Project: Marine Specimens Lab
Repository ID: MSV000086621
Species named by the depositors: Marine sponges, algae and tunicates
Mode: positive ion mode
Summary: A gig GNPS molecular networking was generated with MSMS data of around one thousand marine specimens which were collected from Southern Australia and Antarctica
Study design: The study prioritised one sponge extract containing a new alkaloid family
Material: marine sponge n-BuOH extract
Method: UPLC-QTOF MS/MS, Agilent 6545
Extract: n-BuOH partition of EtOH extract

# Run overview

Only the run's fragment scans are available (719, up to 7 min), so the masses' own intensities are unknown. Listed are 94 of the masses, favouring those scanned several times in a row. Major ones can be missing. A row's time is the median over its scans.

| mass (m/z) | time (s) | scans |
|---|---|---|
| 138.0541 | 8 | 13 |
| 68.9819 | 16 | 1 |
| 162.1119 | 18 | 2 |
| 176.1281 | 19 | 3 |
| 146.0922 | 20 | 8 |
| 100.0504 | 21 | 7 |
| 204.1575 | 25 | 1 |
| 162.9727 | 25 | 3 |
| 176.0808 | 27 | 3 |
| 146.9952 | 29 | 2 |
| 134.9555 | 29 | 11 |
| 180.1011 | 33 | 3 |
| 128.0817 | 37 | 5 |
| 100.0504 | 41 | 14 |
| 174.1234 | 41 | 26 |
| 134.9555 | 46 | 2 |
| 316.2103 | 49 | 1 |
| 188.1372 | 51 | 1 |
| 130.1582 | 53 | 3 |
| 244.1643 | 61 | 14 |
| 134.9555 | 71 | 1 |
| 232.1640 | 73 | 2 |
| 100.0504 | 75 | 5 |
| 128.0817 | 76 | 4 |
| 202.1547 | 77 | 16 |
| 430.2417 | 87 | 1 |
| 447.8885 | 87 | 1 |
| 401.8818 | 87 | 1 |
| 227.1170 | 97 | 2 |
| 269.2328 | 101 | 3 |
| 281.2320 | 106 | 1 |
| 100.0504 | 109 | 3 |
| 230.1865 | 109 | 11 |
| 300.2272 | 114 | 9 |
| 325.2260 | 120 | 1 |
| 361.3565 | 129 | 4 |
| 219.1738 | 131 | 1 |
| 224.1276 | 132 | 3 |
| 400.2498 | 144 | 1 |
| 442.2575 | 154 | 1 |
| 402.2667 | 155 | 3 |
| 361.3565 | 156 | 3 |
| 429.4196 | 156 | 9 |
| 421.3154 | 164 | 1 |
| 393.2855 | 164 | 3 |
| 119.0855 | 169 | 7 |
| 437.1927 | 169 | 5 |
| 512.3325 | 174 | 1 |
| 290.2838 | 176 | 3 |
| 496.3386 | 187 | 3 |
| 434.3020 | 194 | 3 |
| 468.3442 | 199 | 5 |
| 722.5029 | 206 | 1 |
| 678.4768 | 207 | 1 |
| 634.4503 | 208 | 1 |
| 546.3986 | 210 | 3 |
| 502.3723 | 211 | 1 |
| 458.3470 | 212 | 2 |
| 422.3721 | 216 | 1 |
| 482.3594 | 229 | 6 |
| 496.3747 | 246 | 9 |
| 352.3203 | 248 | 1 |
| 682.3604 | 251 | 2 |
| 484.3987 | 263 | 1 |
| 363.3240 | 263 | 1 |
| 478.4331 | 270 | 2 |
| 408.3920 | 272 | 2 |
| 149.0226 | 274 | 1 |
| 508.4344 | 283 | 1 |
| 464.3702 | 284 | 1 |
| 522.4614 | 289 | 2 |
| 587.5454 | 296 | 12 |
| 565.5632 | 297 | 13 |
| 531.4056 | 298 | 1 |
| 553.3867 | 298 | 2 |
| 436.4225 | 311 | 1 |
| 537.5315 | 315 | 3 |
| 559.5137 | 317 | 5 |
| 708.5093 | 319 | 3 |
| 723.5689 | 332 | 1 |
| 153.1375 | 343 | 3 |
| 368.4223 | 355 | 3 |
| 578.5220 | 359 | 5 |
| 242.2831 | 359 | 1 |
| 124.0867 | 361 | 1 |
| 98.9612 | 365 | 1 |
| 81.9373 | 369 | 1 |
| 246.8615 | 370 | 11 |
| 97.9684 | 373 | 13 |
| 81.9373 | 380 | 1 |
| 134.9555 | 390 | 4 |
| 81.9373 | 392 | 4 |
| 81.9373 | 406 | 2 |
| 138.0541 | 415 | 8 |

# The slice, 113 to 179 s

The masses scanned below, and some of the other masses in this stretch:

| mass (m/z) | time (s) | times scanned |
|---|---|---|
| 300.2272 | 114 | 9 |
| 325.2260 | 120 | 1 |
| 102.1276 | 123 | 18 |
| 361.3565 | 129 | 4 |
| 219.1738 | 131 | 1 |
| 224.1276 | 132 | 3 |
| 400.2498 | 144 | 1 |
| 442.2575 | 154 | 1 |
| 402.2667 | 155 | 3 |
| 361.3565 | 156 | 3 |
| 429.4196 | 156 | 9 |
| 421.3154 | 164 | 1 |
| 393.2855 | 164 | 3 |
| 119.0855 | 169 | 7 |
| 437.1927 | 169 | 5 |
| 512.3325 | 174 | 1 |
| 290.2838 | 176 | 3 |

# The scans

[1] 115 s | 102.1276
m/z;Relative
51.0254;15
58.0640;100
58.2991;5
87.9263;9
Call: Ion C6H16N+, likely [M+H]+ of C6H15N; structure open.
Peak formulas, by exact mass:
m/z 58.0640 C3H8N+ (C3H8 lost)
Structure candidates for C6H15N [M+H]+, most likely first:
Triethylamine, CCN(CC)CC 38%
1,3-Dimethylbutylamine, CC(C)CC(C)N 9%
4-methylpentan-1-amine, CC(C)CCCN 9%
Dipropylamine, CCCNCCC 8%
N,N-dimethylbutylamine, CCCCN(C)C 7%
something else 29%

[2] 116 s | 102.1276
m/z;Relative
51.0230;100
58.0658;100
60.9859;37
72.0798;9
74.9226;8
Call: Ion C6H16N+, likely [M+H]+ of C6H15N; structure open.

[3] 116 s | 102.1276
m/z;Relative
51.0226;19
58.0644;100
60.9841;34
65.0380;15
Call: Ion C6H16N+, likely [M+H]+ of C6H15N; structure open.
Peak formulas, by exact mass:
m/z 58.0644 C3H8N+ (C3H8 lost)
Structure candidates for C6H15N [M+H]+, most likely first:
Triethylamine, CCN(CC)CC 38%
Dipropylamine, CCCNCCC 9%
1,3-Dimethylbutylamine, CC(C)CC(C)N 9%
N,N-dimethylbutylamine, CCCCN(C)C 8%
something else 36%

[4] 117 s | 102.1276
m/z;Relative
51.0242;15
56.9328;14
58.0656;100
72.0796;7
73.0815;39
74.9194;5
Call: Ion C6H16N+, likely [M+H]+ of C6H15N; structure open. Likely class: Organonitrogen compounds.
Peak formulas, by exact mass:
m/z 58.0656 C3H8N+ (C3H8 lost)
m/z 72.0796 C4H10N+ (C2H6 lost)
Structure candidates for C6H15N [M+H]+, most likely first:
Triethylamine, CCN(CC)CC 44%
N,N-dimethylbutylamine, CCCCN(C)C 11%
hexylamine, CCCCCCN 6%
something else 39%

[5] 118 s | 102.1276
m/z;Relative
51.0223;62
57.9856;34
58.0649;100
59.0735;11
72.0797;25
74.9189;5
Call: Ion C6H16N+, likely [M+H]+ of C6H15N; structure open. Likely class: Organonitrogen compounds.
Peak formulas, by exact mass:
m/z 58.0649 C3H8N+ (C3H8 lost)
m/z 72.0797 C4H10N+ (C2H6 lost)
Structure candidates, most likely first:
Triethylamine, CCN(CC)CC as [M+H]+ 40%
trimethyl(propyl)azanium, CCC[N+](C)(C)C as [M]+ 22%
N,N-dimethylbutylamine, CCCCN(C)C as [M+H]+ 5%
diethyl(dimethyl)azanium, CC[N+](C)(C)CC as [M]+ 4%
something else 29%

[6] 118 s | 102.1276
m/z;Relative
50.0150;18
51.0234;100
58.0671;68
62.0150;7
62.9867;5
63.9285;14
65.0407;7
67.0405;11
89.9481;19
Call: The ion is C6H16N+. A better scan would help confirm this.

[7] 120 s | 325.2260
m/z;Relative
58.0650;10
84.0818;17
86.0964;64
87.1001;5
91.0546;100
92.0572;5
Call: C21H29N2O, seen as [M]+. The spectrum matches Denatonium, CC[N+](CC)(CC(=O)Nc1c(C)cccc1C)Cc1ccccc1 (MSI level 2).
Peak formulas, by exact mass:
m/z 58.0650 C3H8N+
m/z 84.0818 C5H10N+
m/z 86.0964 C5H12N+
m/z 91.0546 C7H7+ benzyl/tropylium

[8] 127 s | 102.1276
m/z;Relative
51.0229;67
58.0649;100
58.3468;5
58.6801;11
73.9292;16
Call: Ion C6H16N+, likely [M+H]+ of C6H15N; structure open.
Peak formulas, by exact mass:
m/z 58.0649 C3H8N+ (C3H8 lost)
Structure candidates for C6H15N [M+H]+, most likely first:
Triethylamine, CCN(CC)CC 38%
1,3-Dimethylbutylamine, CC(C)CC(C)N 11%
N,N-dimethylbutylamine, CCCCN(C)C 7%
something else 44%

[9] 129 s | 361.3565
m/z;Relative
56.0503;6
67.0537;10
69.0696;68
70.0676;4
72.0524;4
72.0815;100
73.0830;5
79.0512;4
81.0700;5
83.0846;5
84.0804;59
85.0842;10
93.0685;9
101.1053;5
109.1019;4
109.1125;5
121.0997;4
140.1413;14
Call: Ion C24H45N2+, likely [M+H]+ of C24H44N2; structure open.
Peak formulas, by exact mass:
m/z 56.0503 C3H6N+
m/z 67.0537 C5H7+
m/z 69.0696 C5H9+
m/z 72.0815 C4H10N+
m/z 81.0700 C6H9+
m/z 83.0846 C6H11+
m/z 84.0804 C5H10N+
m/z 93.0685 C7H9+
m/z 109.1019 C8H13+
m/z 121.0997 C9H13+

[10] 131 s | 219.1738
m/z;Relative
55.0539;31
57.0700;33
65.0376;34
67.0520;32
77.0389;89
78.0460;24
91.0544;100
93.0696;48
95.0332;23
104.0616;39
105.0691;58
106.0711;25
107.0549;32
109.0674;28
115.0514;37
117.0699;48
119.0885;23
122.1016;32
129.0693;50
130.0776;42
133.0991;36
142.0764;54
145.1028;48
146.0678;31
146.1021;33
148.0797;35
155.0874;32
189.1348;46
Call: The ion is C15H23O+. Some main peaks are unassigned, so the spectrum may be mixed.

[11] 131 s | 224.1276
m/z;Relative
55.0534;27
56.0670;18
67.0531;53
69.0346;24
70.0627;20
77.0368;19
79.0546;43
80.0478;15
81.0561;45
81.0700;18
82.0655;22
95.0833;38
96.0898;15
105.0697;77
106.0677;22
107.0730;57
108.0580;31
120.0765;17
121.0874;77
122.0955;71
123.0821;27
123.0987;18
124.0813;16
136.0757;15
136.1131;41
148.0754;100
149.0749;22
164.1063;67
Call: The ion is C12H18NO3+.
Peak formulas, by exact mass:
m/z 55.0534 C4H7+
m/z 67.0531 C5H7+
m/z 69.0346 C4H5O+
m/z 79.0546 C6H7+
m/z 81.0700 C6H9+
m/z 82.0655 C5H8N+
m/z 105.0697 C8H9+
m/z 122.0955 C8H12N+
m/z 136.0757 C8H10NO+ (C4H8O2 lost)
m/z 136.1131 C9H14N+ (C3H4O3 lost)
m/z 148.0754 C9H10NO+ (C3H8O2 lost)
m/z 164.1063 C10H14NO+ (C2H4O2 lost)

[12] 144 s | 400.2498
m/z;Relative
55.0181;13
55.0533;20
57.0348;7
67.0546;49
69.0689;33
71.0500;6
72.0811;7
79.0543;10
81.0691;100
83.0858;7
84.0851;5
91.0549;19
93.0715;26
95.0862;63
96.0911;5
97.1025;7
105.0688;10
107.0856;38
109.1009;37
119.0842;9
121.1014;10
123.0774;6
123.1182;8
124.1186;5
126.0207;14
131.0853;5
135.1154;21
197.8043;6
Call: Ion C21H38NO4S+, likely [M+H]+ of C21H37NO4S; structure open.
Peak formulas, by exact mass:
m/z 55.0181 C3H3O+
m/z 55.0533 C4H7+
m/z 57.0348 C3H5O+
m/z 67.0546 C5H7+
m/z 69.0689 C5H9+
m/z 71.0500 C4H7O+
m/z 72.0811 C4H10N+
m/z 79.0543 C6H7+
m/z 81.0691 C6H9+
m/z 83.0858 C6H11+
m/z 91.0549 C7H7+
m/z 95.0862 C7H11+
m/z 97.1025 C7H13+
m/z 105.0688 C8H9+
m/z 107.0856 C8H11+
m/z 109.1009 C8H13+
m/z 119.0842 C9H11+
m/z 121.1014 C9H13+
m/z 123.1182 C9H15+
m/z 126.0207 C2H8NO3S+
m/z 131.0853 C10H11+
m/z 135.1154 C10H15+

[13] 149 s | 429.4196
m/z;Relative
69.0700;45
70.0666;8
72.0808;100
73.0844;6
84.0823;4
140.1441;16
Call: Tentatively CC(C)=CCNCCCCN(CC=C(C)C)CC1C(C)=CCC2C(C)(C)CCCC12C (C29H52N2, [M+H]+).
Peak formulas, by exact mass:
m/z 69.0700 C5H9+
m/z 72.0808 C4H10N+
m/z 140.1441 C9H18N+
Structure candidates for C29H52N2 [M+H]+, most likely first:
CC(C)=CCNCCCCN(CC=C(C)C)CC1C(C)=CCC2C(C)(C)CCCC12C 69%
something else 31%

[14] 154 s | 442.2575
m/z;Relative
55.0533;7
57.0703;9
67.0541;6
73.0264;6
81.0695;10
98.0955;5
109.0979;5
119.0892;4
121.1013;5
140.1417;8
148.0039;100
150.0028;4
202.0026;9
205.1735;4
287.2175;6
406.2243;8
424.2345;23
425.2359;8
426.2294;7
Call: By mass alone: 140.1417 C9H18N+, 98.0955 C6H12N+, 67.0541 C5H7+, 57.0703 C4H9+, 55.0533 C4H7+.

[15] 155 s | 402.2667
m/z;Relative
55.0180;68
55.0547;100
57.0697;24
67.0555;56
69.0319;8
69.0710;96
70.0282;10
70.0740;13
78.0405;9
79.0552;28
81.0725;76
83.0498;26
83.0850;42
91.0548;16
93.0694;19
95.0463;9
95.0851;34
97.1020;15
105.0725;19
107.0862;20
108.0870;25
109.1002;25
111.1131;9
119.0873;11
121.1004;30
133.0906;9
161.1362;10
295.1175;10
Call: Ion formula probably C21H40NO4S+.
Peak formulas, by exact mass:
m/z 55.0180 C3H3O+
m/z 55.0547 C4H7+
m/z 57.0697 C4H9+
m/z 67.0555 C5H7+
m/z 69.0710 C5H9+
m/z 70.0282 C3H4NO+
m/z 79.0552 C6H7+
m/z 83.0498 C5H7O+
m/z 83.0850 C6H11+
m/z 91.0548 C7H7+
m/z 93.0694 C7H9+
m/z 95.0851 C7H11+
m/z 97.1020 C7H13+
m/z 105.0725 C5H13S+
m/z 107.0862 C8H11+
m/z 109.1002 C8H13+
m/z 119.0873 C6H15S+
m/z 121.1004 C9H13+
m/z 161.1362 C9H21S+

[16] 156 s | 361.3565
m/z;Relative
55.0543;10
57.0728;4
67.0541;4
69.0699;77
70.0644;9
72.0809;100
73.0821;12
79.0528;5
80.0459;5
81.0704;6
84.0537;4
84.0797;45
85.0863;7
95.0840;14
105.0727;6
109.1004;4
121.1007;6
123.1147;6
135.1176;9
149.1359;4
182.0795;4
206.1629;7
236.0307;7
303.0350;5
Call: Ion C24H45N2+, likely [M+H]+ of C24H44N2; structure open.
Peak formulas, by exact mass:
m/z 55.0543 C4H7+
m/z 67.0541 C5H7+
m/z 69.0699 C5H9+
m/z 70.0644 C4H8N+
m/z 72.0809 C4H10N+
m/z 79.0528 C6H7+
m/z 81.0704 C6H9+
m/z 84.0797 C5H10N+
m/z 95.0840 C7H11+
m/z 109.1004 C8H13+
m/z 121.1007 C9H13+
m/z 135.1176 C10H15+

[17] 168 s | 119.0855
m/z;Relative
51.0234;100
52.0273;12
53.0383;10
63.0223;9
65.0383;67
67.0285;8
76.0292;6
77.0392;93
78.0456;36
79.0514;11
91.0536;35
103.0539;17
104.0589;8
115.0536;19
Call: The ion is C9H11+.
Peak formulas, by exact mass:
m/z 51.0234 C4H3+ (C5H8 lost)
m/z 53.0383 C4H5+ (C5H6 lost)
m/z 63.0223 C5H3+ (C4H8 lost)
m/z 65.0383 C5H5+ (C4H6 lost)
m/z 77.0392 C6H5+ (C3H6 lost)
m/z 91.0536 C7H7+ (C2H4 lost)
m/z 103.0539 C8H7+ (CH4 lost)

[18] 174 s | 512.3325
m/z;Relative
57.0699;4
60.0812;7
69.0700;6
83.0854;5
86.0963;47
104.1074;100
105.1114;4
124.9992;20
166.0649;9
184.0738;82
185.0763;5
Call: Tentatively the lipid LPC 16:0;O (C24H50NO8P, [M+H]+). A better scan would help confirm this.
Peak formulas, by exact mass:
m/z 57.0699 C4H9+
m/z 60.0812 C3H10N+
m/z 69.0700 C5H9+
m/z 83.0854 C6H11+
m/z 86.0963 C5H12N+
m/z 104.1074 C5H14NO+
m/z 124.9992 C2H6O4P+
m/z 166.0649 C12H8N+

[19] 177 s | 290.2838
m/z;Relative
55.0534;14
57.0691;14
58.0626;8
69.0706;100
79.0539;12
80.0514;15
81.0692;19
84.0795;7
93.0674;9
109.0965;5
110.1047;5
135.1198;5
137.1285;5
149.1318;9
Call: The ion is C20H36N+.
Peak formulas, by exact mass:
m/z 55.0534 C4H7+
m/z 57.0691 C4H9+
m/z 69.0706 C5H9+
m/z 79.0539 C6H7+
m/z 81.0692 C6H9+
m/z 84.0795 C5H10N+
m/z 149.1318 C11H17+

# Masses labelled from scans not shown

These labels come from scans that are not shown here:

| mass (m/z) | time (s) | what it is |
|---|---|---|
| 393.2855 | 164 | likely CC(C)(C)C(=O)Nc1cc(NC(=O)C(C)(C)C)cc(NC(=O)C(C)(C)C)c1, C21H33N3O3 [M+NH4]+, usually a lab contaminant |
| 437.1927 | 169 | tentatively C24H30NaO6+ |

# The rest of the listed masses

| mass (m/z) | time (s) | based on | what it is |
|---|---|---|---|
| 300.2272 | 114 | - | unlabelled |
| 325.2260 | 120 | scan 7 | putatively Denatonium, C21H29N2O [M]+, usually a lab contaminant |
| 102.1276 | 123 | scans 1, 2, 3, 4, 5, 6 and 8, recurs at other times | probably C6H15N [M+H]+ (perhaps background, or a peak's tail) |
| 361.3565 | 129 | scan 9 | probably C24H44N2 [M+H]+ |
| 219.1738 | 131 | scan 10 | probably C15H23O+ (the spectrum may be mixed) |
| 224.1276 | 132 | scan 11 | C12H18NO3+ |
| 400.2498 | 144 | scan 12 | probably C21H37NO4S [M+H]+ |
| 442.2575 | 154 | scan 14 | unlabelled |
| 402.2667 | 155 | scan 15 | tentatively C21H40NO4S+ |
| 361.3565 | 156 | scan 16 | probably C24H44N2 [M+H]+ |
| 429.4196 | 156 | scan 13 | tentatively CC(C)=CCNCCCCN(CC=C(C)C)CC1C(C)=CCC2C(C)(C)CCCC12C, C29H52N2 [M+H]+ |
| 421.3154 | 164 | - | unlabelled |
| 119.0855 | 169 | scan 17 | C9H11+ |
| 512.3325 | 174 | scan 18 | tentatively LPC 16:0;O, C24H50NO8P [M+H]+ |
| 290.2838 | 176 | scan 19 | C20H36N+ |